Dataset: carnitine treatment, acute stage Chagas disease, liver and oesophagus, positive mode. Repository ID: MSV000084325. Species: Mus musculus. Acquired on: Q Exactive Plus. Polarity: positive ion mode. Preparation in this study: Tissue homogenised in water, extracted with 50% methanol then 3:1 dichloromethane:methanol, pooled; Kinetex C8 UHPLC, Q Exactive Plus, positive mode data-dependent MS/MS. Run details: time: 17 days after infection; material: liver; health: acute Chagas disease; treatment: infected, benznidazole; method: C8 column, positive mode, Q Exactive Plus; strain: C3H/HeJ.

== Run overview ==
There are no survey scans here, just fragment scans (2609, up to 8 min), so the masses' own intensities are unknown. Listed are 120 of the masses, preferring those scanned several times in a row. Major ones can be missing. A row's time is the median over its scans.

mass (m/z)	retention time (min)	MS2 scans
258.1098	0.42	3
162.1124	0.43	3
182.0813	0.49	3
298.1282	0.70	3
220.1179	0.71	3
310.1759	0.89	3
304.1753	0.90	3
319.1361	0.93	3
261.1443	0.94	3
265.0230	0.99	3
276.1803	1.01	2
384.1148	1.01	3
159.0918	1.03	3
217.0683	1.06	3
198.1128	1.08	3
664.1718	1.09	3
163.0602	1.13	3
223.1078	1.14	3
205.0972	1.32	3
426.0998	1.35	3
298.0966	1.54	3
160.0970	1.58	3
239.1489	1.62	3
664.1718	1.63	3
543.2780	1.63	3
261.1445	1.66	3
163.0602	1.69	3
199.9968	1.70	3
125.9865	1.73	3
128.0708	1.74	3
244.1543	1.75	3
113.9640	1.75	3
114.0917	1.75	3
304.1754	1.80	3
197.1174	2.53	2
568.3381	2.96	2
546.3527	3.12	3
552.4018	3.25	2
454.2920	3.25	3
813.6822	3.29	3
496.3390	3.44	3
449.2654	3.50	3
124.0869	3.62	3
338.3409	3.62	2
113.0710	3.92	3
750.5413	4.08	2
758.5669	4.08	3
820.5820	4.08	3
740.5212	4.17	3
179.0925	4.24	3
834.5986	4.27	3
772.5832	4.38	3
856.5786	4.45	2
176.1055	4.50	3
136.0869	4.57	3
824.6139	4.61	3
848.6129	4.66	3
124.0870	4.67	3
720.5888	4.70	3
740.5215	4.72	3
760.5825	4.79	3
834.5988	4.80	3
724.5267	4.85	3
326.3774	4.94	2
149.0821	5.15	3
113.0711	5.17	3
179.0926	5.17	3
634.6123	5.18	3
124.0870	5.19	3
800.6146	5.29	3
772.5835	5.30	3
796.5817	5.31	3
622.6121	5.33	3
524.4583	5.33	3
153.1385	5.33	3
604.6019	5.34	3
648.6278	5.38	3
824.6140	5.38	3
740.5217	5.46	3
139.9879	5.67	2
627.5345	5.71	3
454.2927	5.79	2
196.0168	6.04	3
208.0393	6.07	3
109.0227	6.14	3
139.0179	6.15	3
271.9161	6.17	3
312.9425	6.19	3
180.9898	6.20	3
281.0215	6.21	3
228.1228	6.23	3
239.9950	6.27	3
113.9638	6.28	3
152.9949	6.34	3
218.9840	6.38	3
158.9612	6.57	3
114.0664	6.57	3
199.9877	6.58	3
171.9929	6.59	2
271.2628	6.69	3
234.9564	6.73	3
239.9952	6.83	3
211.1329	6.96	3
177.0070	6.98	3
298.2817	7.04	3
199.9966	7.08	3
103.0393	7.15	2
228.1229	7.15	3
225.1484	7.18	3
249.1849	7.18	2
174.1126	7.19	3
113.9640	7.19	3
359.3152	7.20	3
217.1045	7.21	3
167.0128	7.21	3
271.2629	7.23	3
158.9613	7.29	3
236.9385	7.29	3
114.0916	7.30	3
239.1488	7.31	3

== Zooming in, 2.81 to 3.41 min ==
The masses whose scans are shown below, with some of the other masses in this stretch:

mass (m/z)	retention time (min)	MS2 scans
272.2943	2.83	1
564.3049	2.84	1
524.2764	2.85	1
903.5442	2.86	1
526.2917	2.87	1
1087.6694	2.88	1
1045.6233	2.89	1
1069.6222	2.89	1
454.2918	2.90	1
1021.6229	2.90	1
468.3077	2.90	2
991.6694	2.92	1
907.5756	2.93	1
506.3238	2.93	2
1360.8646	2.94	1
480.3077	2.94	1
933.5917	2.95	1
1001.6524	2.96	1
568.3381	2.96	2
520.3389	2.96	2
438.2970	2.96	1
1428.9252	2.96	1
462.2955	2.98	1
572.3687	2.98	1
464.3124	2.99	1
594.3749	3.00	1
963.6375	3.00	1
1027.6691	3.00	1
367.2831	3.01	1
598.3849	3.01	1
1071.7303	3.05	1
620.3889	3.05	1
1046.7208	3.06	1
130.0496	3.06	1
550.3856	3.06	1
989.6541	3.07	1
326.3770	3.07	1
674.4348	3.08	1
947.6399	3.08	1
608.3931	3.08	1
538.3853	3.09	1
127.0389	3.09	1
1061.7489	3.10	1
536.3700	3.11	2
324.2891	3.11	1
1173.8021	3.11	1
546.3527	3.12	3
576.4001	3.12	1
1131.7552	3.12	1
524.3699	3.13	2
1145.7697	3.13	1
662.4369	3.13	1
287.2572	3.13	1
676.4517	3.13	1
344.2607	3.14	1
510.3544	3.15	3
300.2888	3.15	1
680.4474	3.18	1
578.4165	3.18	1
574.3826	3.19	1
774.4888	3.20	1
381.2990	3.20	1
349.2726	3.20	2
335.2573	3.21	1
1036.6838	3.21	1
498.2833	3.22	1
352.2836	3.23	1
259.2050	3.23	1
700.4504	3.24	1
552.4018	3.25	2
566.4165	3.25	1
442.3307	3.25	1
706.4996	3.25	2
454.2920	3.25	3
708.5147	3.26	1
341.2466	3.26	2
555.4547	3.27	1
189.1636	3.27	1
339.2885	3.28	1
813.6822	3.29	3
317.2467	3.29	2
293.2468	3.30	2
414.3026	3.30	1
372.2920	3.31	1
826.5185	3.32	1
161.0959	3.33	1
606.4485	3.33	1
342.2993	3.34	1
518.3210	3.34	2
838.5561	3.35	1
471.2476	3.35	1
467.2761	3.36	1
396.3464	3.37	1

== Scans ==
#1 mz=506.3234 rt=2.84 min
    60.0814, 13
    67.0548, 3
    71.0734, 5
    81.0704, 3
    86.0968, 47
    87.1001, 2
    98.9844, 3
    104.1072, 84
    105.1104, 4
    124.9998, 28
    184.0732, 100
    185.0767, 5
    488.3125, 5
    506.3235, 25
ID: [M+H]+ of LPC 17:2, C25H48NO7P (rule-based lipid annotation).
Peak assignments: 506.3235 C25H49NO7P+ precursor; 488.3125 C25H47NO6P+ (loss of H2O); 184.0732 C5H15NO4P+; 124.9998 C2H6O4P+; 104.1072 C5H14NO+; 86.0968 C5H12N+; 60.0814 C3H10N+

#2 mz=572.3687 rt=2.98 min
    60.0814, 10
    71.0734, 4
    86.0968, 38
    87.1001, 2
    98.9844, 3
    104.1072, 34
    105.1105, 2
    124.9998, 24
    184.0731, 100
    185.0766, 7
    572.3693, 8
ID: Ion formula C28H56NNaO7P+; adduct and structure open. Class: Glycerophospholipids. Another ion of the same compound would help confirm this.
Peak assignments: 572.3693 C28H56NNaO7P+ precursor; 104.1072 C5H14NO+; 86.0968 C5H12N+; 60.0814 C3H10N+

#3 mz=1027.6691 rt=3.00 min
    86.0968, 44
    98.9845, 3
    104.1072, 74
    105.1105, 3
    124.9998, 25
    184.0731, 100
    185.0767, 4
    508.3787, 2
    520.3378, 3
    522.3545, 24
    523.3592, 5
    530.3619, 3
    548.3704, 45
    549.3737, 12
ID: Small ions: 104.1072 C5H14NO+, 86.0968 C5H12N+. Possible markers: 104.1072 (choline).

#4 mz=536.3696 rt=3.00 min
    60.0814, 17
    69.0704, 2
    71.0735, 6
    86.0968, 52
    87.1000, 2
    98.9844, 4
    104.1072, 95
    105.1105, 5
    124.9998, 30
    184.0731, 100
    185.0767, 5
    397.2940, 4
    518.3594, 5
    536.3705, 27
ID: Lipid: LPC 19:1 (C27H54NO7P, [M+H]+). The chain is known only by its carbons and double bonds.
Peak assignments: 536.3705 C27H55NO7P+ precursor; 518.3594 C27H53NO6P+ (loss of H2O); 184.0731 C5H15NO4P+; 124.9998 C2H6O4P+; 104.1072 C5H14NO+; 98.9844 H4O4P+; 86.0968 C5H12N+; 60.0814 C3H10N+

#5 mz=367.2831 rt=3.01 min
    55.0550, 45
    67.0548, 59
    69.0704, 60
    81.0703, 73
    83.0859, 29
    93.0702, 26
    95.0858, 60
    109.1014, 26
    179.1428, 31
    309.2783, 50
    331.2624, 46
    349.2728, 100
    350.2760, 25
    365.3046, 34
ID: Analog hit: FA 18:2;O | [M+H-H2O]+ | delta +88.0524 | +C4H8O2. That gives C22H39O4+. The formula is firmer than the structure.
Peak assignments: 349.2728 C22H37O3+ (loss of H2O); 331.2624 C22H35O2+ (loss of 2 H2O); 109.1014 C8H13+; 95.0858 C7H11+; 93.0702 C7H9+; 83.0859 C6H11+; 81.0703 C6H9+; 69.0704 C5H9+; 67.0548 C5H7+; 55.0550 C4H7+

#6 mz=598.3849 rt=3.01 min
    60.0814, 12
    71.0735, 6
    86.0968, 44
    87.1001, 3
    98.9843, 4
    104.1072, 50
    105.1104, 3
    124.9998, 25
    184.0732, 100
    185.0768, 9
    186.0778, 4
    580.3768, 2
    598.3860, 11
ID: Lipid: LPC 24:5 (C32H56NO7P, [M+H]+).
Peak assignments: 598.3860 C32H57NO7P+ precursor; 184.0732 C5H15NO4P+; 124.9998 C2H6O4P+; 104.1072 C5H14NO+; 98.9843 H4O4P+; 86.0968 C5H12N+; 60.0814 C3H10N+

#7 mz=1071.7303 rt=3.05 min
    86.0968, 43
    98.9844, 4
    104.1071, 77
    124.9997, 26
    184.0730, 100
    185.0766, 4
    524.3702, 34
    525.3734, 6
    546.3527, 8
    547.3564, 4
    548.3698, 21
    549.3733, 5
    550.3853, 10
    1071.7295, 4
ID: Elutes with scan 4, and the two masses fit one molecule, C27H54NO7P, as [M+H]+ there and [2M+H]+ here. Likely the lipid LPC 19:1 (C27H54NO7P, [2M+H]+). Another ion of the same compound would help confirm this.
Peak assignments: 1071.7295 C54H109N2O14P2+ precursor; 184.0730 C5H15NO4P+; 124.9997 C2H6O4P+; 104.1071 C5H14NO+; 86.0968 C5H12N+

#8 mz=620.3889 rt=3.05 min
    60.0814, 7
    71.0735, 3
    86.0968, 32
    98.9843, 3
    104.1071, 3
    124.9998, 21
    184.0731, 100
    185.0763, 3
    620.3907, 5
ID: Ion formula C31H59NO9P+; adduct and structure open. Class: Glycerophospholipids.
Peak assignments: 620.3907 C31H59NO9P+ precursor; 184.0731 C5H15NO4P+; 124.9998 C2H6O4P+; 86.0968 C5H12N+; 60.0814 C3H10N+

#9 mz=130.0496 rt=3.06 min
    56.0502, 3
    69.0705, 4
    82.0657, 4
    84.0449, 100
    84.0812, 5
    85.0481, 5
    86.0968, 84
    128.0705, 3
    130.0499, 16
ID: Likely Pyroglutamic acid, O=C1CCC(C(=O)O)N1 or a close isomer (C5H7NO3, [M+H]+). Class: Carboxylic acids and derivatives.
Peak assignments: 130.0499 C5H8NO3+ precursor; 84.0449 C4H6NO+ (loss of CH2O2)
Structure candidates for C5H7NO3 [M+H]+, most likely first: Pyroglutamic acid, O=C1CCC(C(=O)O)N1 0.39; 4-hydroxy-2,3-dihydro-1H-pyrrole-2-carboxylic acid, O=C(O)C1CC(O)=CN1 0.03; other 0.58

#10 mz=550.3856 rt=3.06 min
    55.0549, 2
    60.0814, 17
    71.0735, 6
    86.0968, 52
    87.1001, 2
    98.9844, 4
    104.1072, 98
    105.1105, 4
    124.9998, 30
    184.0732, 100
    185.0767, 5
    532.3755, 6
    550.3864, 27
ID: LPC 20:1, C28H56NO7P, [M+H]+; lysophosphatidylcholine by its class-specific fragments. Double-bond position and branching are not determined.
Peak assignments: 550.3864 C28H57NO7P+ precursor; 532.3755 C28H55NO6P+ (loss of H2O); 184.0732 C5H15NO4P+; 124.9998 C2H6O4P+; 104.1072 C5H14NO+; 86.0968 C5H12N+; 60.0814 C3H10N+

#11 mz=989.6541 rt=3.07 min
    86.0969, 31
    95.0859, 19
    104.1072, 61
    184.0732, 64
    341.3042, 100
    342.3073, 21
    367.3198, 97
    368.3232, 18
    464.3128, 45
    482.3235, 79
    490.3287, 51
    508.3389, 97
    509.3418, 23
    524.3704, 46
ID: Small ions: 104.1072 C5H14NO+, 95.0859 C7H11+, 86.0969 C5H12N+. Possible markers: 104.1072 (choline).

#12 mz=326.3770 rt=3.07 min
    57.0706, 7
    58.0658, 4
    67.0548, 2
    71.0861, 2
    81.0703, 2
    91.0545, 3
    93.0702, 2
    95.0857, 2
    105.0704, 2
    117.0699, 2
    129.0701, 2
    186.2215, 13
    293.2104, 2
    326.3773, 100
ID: Best ion formula, uncertain: C22H48N+. Class: Organonitrogen compounds.
Peak assignments: 326.3773 C22H48N+ precursor; 186.2215 C12H28N+ (loss of C10H20); 71.0861 C5H11+; 58.0658 C3H8N+; 57.0706 C4H9+

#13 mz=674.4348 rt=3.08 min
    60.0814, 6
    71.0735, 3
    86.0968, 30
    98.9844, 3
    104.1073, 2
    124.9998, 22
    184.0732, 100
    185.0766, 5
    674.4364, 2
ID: Best ion formula, uncertain: C35H65NO9P+. Class: Glycerophospholipids.
Peak assignments: 674.4364 C35H65NO9P+ precursor; 184.0732 C5H15NO4P+; 124.9998 C2H6O4P+; 86.0968 C5H12N+; 60.0814 C3H10N+

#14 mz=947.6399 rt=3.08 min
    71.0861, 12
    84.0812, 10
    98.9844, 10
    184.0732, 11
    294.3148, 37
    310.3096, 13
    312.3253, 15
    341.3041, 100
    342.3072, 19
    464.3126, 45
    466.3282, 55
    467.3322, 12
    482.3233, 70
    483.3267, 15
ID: Small ions: 84.0812 C5H10N+, 71.0861 C5H11+.

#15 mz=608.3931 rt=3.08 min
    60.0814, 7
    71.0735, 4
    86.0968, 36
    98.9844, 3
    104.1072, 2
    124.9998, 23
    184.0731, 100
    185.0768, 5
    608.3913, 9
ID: Tentatively the lipid PC 22:1;O (C30H58NO9P, [M+H]+).
Peak assignments: 608.3913 C30H59NO9P+ precursor; 184.0731 C5H15NO4P+; 124.9998 C2H6O4P+; 86.0968 C5H12N+; 60.0814 C3H10N+

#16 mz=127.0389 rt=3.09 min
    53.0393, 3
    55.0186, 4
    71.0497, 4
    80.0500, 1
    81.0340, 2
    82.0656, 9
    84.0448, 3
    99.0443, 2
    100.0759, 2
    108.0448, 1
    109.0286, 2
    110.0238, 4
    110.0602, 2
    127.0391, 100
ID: Neutral losses: H2O to 109.0286, CO to 99.0443, CH2O2 to 81.0340, C2H2O3 to 53.0393. Small ions: 109.0286 C6H5O2+, 99.0443 C5H7O2+, 81.0340 C5H5O+, 71.0497 C4H7O+, 55.0186 C3H3O+, 53.0393 C4H5+.

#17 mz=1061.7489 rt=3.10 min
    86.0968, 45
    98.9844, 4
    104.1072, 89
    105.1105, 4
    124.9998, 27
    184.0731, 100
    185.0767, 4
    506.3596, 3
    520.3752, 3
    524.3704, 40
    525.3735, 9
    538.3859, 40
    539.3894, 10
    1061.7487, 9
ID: Small ions: 104.1072 C5H14NO+, 86.0968 C5H12N+. Possible markers: 104.1072 (choline).

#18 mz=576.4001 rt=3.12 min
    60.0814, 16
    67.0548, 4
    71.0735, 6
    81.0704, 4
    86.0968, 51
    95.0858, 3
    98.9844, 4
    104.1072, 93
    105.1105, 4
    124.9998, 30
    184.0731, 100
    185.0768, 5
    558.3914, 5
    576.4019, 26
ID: lysophosphatidylcholine; LPC 22:2; C30H58NO7P; [M+H]+. The chain is known only by its carbons and double bonds.
Peak assignments: 576.4019 C30H59NO7P+ precursor; 558.3914 C30H57NO6P+ (loss of H2O); 184.0731 C5H15NO4P+; 124.9998 C2H6O4P+; 104.1072 C5H14NO+; 98.9844 H4O4P+; 86.0968 C5H12N+; 67.0548 C5H7+; 60.0814 C3H10N+

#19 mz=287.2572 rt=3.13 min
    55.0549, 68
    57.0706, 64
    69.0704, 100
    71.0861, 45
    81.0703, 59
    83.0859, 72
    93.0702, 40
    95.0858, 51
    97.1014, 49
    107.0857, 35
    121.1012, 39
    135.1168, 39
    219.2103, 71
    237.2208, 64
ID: Likely formula C17H34O3 ([M+H]+, ion C17H35O3+). Class: Fatty Acyls.
Peak assignments: 237.2208 C16H29O+; 219.2103 C16H27+; 135.1168 C10H15+; 121.1012 C9H13+; 107.0857 C8H11+; 97.1014 C7H13+ (loss of C10H22O3); 95.0858 C7H11+; 93.0702 C7H9+; 83.0859 C6H11+; 81.0703 C6H9+; 71.0861 C5H11+; 69.0704 C5H9+; 57.0706 C4H9+; 55.0549 C4H7+
Structure candidates for C17H34O3 [M+H]+, most likely first: methyl 10-hydroxyhexadecanoate, CCCCCCC(O)CCCCCCCCC(=O)OC 0.05; methyl 9-hydroxyhexadecanoate, CCCCCCCC(O)CCCCCCCC(=O)OC 0.05; Methyl 16-hydroxyhexadecanoate, COC(=O)CCCCCCCCCCCCCCCO 0.04; methyl 8-hydroxyhexadecanoate, CCCCCCCCC(O)CCCCCCC(=O)OC 0.03; methyl 7-hydroxyhexadecanoate, CCCCCCCCCC(O)CCCCCC(=O)OC 0.03; other 0.80

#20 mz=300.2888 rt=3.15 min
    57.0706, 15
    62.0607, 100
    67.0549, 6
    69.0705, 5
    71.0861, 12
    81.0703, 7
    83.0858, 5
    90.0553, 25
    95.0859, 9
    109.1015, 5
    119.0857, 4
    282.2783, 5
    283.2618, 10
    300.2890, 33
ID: [M+H]+ of Palmitoylethanolamide (C18H37NO2); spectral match. CCCCCCCCCCCCCCCC(=O)NCCO The spectrum does not place double bonds or branches.
Peak assignments: 300.2890 C18H38NO2+ precursor; 282.2783 C18H36NO+ (loss of H2O); 109.1015 C8H13+; 95.0859 C7H11+; 83.0858 C6H11+; 81.0703 C6H9+; 71.0861 C5H11+; 69.0705 C5H9+; 67.0549 C5H7+; 62.0607 C2H8NO+; 57.0706 C4H9+

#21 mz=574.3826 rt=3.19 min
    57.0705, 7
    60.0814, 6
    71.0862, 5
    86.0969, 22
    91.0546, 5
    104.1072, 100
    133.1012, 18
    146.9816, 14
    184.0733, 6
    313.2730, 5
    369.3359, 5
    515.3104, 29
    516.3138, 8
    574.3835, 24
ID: Likely formula C28H58NO7P ([M+Na]+, ion C28H58NNaO7P+). Class: Glycerophospholipids.
Peak assignments: 574.3835 C28H58NNaO7P+ precursor; 515.3104 C25H49NaO7P+ (loss of C3H9N); 369.3359 C23H45O3+; 313.2730 C19H37O3+; 146.9816 C2H5NaO4P+; 133.1012 C10H13+; 104.1072 C5H14NO+; 91.0546 C7H7+; 86.0969 C5H12N+; 71.0862 C5H11+; 60.0814 C3H10N+; 57.0705 C4H9+

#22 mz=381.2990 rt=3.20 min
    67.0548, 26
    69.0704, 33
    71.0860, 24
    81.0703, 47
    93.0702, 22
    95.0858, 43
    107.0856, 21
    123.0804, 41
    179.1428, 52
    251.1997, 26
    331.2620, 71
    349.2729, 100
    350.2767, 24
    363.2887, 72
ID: Ion formula C23H41O4+; adduct and structure open.
Peak assignments: 363.2887 C23H39O3+ (loss of H2O); 349.2729 C22H37O3+ (loss of CH4O); 331.2620 C22H35O2+; 251.1997 C16H27O2+ (loss of C7H14O2); 179.1428 C12H19O+; 123.0804 C8H11O+; 107.0856 C8H11+; 95.0858 C7H11+; 93.0702 C7H9+; 81.0703 C6H9+; 71.0860 C5H11+; 69.0704 C5H9+; 67.0548 C5H7+

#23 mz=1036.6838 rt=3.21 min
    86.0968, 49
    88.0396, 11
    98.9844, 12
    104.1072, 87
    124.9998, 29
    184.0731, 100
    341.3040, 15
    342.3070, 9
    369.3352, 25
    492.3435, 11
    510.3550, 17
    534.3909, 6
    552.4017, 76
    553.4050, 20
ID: Best ion formula, uncertain: C57H99NO13P+.
Peak assignments: 510.3550 C25H53NO7P+; 492.3435 C25H51NO6P+; 369.3352 C23H45O3+; 341.3040 C21H41O3+; 184.0731 C5H15NO4P+; 124.9998 C2H6O4P+; 104.1072 C5H14NO+; 98.9844 H4O4P+; 88.0396 C3H6NO2+; 86.0968 C5H12N+

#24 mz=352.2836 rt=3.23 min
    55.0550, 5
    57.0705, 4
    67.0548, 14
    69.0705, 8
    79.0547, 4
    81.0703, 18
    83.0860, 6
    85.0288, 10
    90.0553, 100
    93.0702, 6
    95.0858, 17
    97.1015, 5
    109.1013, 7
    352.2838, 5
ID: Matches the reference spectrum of FA 18:2 amide of alanine: C21H37NO3, ion [M+H]+.
Peak assignments: 352.2838 C21H38NO3+ precursor; 109.1013 C8H13+; 97.1015 C7H13+; 95.0858 C7H11+; 93.0702 C7H9+; 90.0553 C3H8NO2+; 83.0860 C6H11+; 81.0703 C6H9+; 79.0547 C6H7+; 69.0705 C5H9+; 67.0548 C5H7+; 57.0705 C4H9+; 55.0550 C4H7+

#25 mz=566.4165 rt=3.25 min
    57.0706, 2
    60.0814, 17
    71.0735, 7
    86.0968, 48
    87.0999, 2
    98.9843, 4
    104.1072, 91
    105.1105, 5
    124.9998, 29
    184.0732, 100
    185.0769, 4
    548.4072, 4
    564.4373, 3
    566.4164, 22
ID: [M+H]+ of LPC 21:0, C29H60NO7P (rule-based lipid annotation).
Peak assignments: 566.4164 C29H61NO7P+ precursor; 184.0732 C5H15NO4P+; 124.9998 C2H6O4P+; 104.1072 C5H14NO+; 86.0968 C5H12N+; 60.0814 C3H10N+

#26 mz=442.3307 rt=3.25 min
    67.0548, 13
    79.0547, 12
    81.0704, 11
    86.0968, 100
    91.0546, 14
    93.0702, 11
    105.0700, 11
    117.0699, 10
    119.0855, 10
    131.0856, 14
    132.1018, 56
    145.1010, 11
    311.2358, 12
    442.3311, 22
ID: Likely formula C28H43NO3 ([M+H]+, ion C28H44NO3+). Class: Carboxylic acids and derivatives.
Peak assignments: 442.3311 C28H44NO3+ precursor; 145.1010 C11H13+; 132.1018 C6H14NO2+; 131.0856 C10H11+; 119.0855 C9H11+; 117.0699 C9H9+; 105.0700 C8H9+; 93.0702 C7H9+; 91.0546 C7H7+; 86.0968 C5H12N+; 81.0704 C6H9+; 79.0547 C6H7+; 67.0548 C5H7+

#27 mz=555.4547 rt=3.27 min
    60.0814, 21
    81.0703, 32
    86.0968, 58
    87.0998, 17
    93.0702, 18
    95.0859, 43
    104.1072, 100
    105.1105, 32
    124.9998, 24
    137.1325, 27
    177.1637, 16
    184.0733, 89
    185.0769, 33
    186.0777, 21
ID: Small ions: 137.1325 C10H17+, 104.1072 C5H14NO+, 95.0859 C7H11+, 93.0702 C7H9+, 86.0968 C5H12N+, 81.0703 C6H9+, 60.0814 C3H10N+. Possible markers: 104.1072 (choline).

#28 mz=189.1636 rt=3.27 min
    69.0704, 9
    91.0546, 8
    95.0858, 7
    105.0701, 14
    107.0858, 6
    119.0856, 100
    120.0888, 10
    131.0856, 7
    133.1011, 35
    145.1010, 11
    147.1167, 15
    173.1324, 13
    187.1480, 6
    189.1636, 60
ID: Ion formula C14H21+; adduct and structure open.
Peak assignments: 189.1636 C14H21+ precursor; 173.1324 C13H17+ (loss of CH4); 147.1167 C11H15+ (loss of C3H6); 145.1010 C11H13+ (loss of C3H8); 133.1011 C10H13+ (loss of C4H8); 131.0856 C10H11+ (loss of C4H10); 119.0856 C9H11+ (loss of C5H10); 107.0858 C8H11+ (loss of C6H10); 105.0701 C8H9+ (loss of C6H12); 95.0858 C7H11+ (loss of C7H10); 91.0546 C7H7+ (loss of C7H14); 69.0704 C5H9+ (loss of C9H12)

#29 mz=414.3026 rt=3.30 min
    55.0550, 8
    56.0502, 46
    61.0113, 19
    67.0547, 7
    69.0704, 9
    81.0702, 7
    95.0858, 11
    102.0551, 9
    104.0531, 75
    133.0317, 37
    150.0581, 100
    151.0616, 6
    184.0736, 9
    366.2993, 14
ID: Likely the lipid FA 18:1 amide of methionine (C23H43NO3S, [M+H]+).
Peak assignments: 366.2993 C22H40NO3+ (loss of CH4S); 150.0581 C5H12NO2S+; 133.0317 C5H9O2S+; 104.0531 C4H10NS+; 102.0551 C4H8NO2+; 95.0858 C7H11+; 81.0702 C6H9+; 69.0704 C5H9+; 67.0547 C5H7+; 61.0113 C2H5S+; 56.0502 C3H6N+; 55.0550 C4H7+

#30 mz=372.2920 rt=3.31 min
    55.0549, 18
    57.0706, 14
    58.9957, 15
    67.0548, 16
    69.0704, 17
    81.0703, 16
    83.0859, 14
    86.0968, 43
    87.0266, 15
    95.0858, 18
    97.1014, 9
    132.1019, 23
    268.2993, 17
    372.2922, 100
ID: Ion C21H42NO2S+; neutral C21H41NO2S, RDBE 2; structure open.
Peak assignments: 372.2922 C21H42NO2S+ precursor; 268.2993 C18H38N+ (loss of C3H4O2S); 132.1019 C6H14NO2+; 97.1014 C7H13+; 95.0858 C7H11+; 87.0266 C4H7S+; 86.0968 C5H12N+; 83.0859 C6H11+; 81.0703 C6H9+; 69.0704 C5H9+; 67.0548 C5H7+; 58.9957 C2H3S+; 57.0706 C4H9+; 55.0549 C4H7+

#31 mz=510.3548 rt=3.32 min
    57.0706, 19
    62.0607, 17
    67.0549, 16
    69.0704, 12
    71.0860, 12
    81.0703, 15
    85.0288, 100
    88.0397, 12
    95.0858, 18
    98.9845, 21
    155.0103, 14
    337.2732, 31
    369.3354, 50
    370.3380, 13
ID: Ion formula C25H53NO7P+; adduct and structure open. Class: Glycerophospholipids.
Peak assignments: 369.3354 C23H45O3+ (loss of C2H8NO4P); 155.0103 C3H8O5P+; 98.9845 H4O4P+; 95.0858 C7H11+; 88.0397 C3H6NO2+; 85.0288 C4H5O2+; 81.0703 C6H9+; 71.0860 C5H11+; 69.0704 C5H9+; 67.0549 C5H7+; 62.0607 C2H8NO+; 57.0706 C4H9+

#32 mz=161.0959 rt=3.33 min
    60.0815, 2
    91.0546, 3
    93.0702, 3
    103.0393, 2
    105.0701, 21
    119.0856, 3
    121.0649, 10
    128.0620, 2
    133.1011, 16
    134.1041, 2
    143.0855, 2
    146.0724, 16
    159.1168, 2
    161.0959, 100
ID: Ion formula C11H13O+; adduct and structure open.
Peak assignments: 161.0959 C11H13O+ precursor; 146.0724 C10H10O+•; 143.0855 C11H11+ (loss of H2O); 133.1011 C10H13+ (loss of CO); 128.0620 C10H8+•; 121.0649 C8H9O+ (loss of C3H4); 119.0856 C9H11+ (loss of C2H2O); 105.0701 C8H9+ (loss of C3H4O); 93.0702 C7H9+ (loss of C4H4O); 91.0546 C7H7+ (loss of C4H6O)
Structure candidates, most likely first: 2,8-dimethyl-3,4-dihydro-2H-chromen-4-ol, Cc1cccc2c1OC(C)CC2O as [M+H-H2O]+ 0.04; 2,6-dimethyl-2H-chromene, Cc1ccc2c(c1)C=CC(C)O2 as [M+H]+ 0.03; 2,7-dimethyl-2H-chromene, Cc1ccc2c(c1)OC(C)C=C2 as [M+H]+ 0.03; Cc1ccc2c(c1)C(O)C(C)CO2 as [M+H-H2O]+ (in silico) 0.03; other 0.87

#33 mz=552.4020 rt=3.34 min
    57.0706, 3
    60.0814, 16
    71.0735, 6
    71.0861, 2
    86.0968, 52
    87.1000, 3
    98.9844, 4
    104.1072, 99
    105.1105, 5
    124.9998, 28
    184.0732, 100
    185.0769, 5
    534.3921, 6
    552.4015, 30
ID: Comes out with scan 21, and together they fit one molecule, C28H58NO7P, as [M+Na]+ there and [M+H]+ here. Lipid: LPC 20:0 (C28H58NO7P, [M+H]+). Branching and the place of the chain on the backbone are not determined.
Peak assignments: 552.4015 C28H59NO7P+ precursor; 534.3921 C28H57NO6P+ (loss of H2O); 184.0732 C5H15NO4P+; 124.9998 C2H6O4P+; 104.1072 C5H14NO+; 86.0968 C5H12N+; 60.0814 C3H10N+

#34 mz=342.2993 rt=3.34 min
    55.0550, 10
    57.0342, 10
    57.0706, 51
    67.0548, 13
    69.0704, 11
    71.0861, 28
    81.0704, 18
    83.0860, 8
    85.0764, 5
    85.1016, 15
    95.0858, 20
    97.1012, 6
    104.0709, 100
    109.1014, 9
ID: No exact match. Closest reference: C16-HSL, CCCCCCCCCCCCCCCC(=O)NC1CCOC1=O ([M+H]+ 340.2846), shifted by +2.0157 (+H2). Ion C20H40NO3+, neutral C20H39NO3. Probably two more hydrogens (a reduced form); the site is not known. The scaffold is a hypothesis.
Peak assignments: 109.1014 C8H13+; 104.0709 C4H10NO2+; 97.1012 C7H13+; 95.0858 C7H11+; 85.1016 C6H13+; 83.0860 C6H11+; 81.0704 C6H9+; 71.0861 C5H11+; 69.0704 C5H9+; 67.0548 C5H7+; 57.0706 C4H9+; 55.0550 C4H7+

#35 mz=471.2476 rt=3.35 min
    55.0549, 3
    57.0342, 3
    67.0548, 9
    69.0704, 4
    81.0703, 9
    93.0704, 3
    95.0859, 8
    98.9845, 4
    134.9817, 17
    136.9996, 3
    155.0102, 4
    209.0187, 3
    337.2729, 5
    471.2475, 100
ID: Likely formula C22H41O7P ([M+Na]+, ion C22H41NaO7P+).
Peak assignments: 471.2475 C22H41NaO7P+ precursor; 209.0187 C4H11NaO6P+; 134.9817 CH5NaO4P+; 95.0859 C7H11+; 93.0704 C7H9+; 81.0703 C6H9+; 69.0704 C5H9+; 67.0548 C5H7+; 57.0342 C3H5O+; 55.0549 C4H7+
Structure candidates for C22H41O7P [M+Na]+, most likely first: CCCCCC=CCC=CCCCCCCCC(=O)OCC(O)COP(=O)(O)OC 0.43; CCCCCC=CCC=CCCCCCCCC(=O)OC(CO)COP(=O)(O)OC (in silico) 0.05; other 0.52

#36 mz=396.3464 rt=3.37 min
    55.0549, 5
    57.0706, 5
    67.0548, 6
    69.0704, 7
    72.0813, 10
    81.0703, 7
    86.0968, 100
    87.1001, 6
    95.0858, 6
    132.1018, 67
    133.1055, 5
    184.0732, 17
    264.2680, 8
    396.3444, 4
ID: Likely formula C24H45NO3 ([M+H]+, ion C24H46NO3+). Class: Carboxylic acids and derivatives.
Peak assignments: 396.3444 C24H46NO3+ precursor; 264.2680 C18H34N+ (loss of C6H12O3); 132.1018 C6H14NO2+; 95.0858 C7H11+; 86.0968 C5H12N+; 81.0703 C6H9+; 72.0813 C4H10N+; 69.0704 C5H9+; 67.0548 C5H7+; 57.0706 C4H9+; 55.0549 C4H7+

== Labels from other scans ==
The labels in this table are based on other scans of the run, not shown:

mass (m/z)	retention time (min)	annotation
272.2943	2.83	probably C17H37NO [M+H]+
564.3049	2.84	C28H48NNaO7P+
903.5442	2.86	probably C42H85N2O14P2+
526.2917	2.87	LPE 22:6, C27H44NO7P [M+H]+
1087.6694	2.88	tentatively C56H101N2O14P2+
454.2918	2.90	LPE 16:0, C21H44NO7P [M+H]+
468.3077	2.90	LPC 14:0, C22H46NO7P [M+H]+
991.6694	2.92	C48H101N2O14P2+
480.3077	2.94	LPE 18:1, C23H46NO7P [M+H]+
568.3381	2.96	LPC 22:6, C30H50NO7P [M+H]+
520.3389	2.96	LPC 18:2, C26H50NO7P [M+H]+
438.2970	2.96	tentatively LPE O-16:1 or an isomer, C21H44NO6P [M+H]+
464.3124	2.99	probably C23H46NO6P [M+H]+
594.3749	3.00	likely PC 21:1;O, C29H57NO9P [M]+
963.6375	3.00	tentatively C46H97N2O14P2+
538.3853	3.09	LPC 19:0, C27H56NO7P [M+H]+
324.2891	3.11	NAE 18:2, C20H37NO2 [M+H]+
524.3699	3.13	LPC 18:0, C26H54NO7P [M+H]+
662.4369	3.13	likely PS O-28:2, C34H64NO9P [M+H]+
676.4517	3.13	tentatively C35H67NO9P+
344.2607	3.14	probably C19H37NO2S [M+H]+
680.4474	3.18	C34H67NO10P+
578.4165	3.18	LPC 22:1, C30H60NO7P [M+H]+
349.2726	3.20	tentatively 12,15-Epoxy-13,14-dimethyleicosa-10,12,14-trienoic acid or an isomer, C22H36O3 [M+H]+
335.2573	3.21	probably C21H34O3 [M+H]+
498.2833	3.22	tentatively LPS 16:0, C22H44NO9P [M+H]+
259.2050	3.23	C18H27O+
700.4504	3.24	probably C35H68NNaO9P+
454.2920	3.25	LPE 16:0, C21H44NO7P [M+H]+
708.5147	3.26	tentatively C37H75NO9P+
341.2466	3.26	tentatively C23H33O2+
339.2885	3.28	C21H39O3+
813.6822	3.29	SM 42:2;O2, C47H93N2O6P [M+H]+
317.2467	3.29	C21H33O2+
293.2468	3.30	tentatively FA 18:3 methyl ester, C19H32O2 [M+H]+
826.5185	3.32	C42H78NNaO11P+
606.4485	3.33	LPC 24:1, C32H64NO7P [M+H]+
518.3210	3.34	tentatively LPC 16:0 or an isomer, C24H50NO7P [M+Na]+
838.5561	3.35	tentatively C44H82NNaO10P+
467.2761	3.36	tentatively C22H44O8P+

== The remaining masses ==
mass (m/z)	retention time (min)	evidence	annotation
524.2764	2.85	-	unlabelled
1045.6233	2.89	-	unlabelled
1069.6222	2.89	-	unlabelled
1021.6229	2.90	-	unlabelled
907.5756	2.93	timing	probably [2M+H]+ of the molecule that gives 454.2918 (LPE 16:0)
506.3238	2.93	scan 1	LPC 17:2, C25H48NO7P [M+H]+
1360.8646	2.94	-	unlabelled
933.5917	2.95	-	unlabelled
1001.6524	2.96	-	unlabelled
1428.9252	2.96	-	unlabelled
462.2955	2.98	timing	probably [M+H-H2O]+ of the molecule that gives 480.3077 (LPE 18:1)
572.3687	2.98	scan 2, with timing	probably [M+Na]+ of the molecule that gives 550.3856 (LPC 20:1)
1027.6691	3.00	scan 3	unlabelled
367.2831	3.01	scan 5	C22H39O4+
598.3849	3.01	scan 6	LPC 24:5, C32H56NO7P [M+H]+
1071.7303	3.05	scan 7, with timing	probably [2M+H]+ of the molecule that gives 536.3700 (LPC 19:1)
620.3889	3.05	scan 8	C31H59NO9P+
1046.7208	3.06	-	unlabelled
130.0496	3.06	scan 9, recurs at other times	likely Pyroglutamic acid or an isomer, C5H7NO3 [M+H]+ (perhaps background, or a peak's tail)
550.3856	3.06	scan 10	LPC 20:1, C28H56NO7P [M+H]+
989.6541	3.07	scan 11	unlabelled
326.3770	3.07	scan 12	tentatively C22H48N+
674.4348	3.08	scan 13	tentatively C35H65NO9P+
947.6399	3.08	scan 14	unlabelled
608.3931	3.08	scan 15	tentatively PC 22:1;O, C30H58NO9P [M+H]+
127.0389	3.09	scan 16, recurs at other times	unlabelled (perhaps background, or a peak's tail)
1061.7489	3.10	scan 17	unlabelled
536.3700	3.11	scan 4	LPC 19:1, C27H54NO7P [M+H]+
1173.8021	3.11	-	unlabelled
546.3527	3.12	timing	probably [M+Na]+ of the molecule that gives 524.3699 (LPC 18:0)
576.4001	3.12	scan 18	LPC 22:2, C30H58NO7P [M+H]+
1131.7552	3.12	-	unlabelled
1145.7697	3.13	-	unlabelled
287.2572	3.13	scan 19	probably C17H34O3 [M+H]+
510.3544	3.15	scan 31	C25H53NO7P+
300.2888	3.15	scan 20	putatively Palmitoylethanolamide or an isomer, C18H37NO2 [M+H]+
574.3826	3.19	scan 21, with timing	probably [M+Na]+ of the molecule that gives 552.4018 (LPC 20:0)
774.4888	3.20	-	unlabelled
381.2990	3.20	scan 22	C23H41O4+
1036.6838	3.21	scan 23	tentatively C57H99NO13P+
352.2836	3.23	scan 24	putatively FA 18:2 amide of alanine, C21H37NO3 [M+H]+
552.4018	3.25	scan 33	LPC 20:0, C28H58NO7P [M+H]+
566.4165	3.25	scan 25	LPC 21:0, C29H60NO7P [M+H]+
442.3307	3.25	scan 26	probably C28H43NO3 [M+H]+
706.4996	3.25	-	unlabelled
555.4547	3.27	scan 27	unlabelled
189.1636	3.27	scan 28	C14H21+
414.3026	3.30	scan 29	likely FA 18:1 amide of methionine, C23H43NO3S [M+H]+
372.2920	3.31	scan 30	C21H42NO2S+
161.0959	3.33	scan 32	C11H13O+
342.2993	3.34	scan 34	probably C20H39NO3 [M+H]+
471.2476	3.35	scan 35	probably C22H41O7P [M+Na]+
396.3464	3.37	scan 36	probably C24H45NO3 [M+H]+

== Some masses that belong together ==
- At 2.90 min, 2 masses probably come from one molecule, LPE 16:0 (C21H44NO7P): 454.2918 [M+H]+ and 907.5756 [2M+H]+.
- At 2.94 min, 2 masses probably come from one molecule, LPE 18:1 (C23H46NO7P): 480.3077 [M+H]+ and 462.2955 [M+H-H2O]+.
- At 3.06 min, 2 masses probably come from one molecule, LPC 20:1 (C28H56NO7P): 550.3856 [M+H]+ and 572.3687 [M+Na]+.
- At 3.11 min, 2 masses probably come from one molecule, LPC 19:1 (C27H54NO7P): 536.3700 [M+H]+ and 1071.7303 [2M+H]+.
- At 3.13 min, 2 masses probably come from one molecule, LPC 18:0 (C26H54NO7P): 524.3699 [M+H]+ and 546.3527 [M+Na]+.
- At 3.25 min, 2 masses probably come from one molecule, LPC 20:0 (C28H58NO7P): 552.4018 [M+H]+ and 574.3826 [M+Na]+.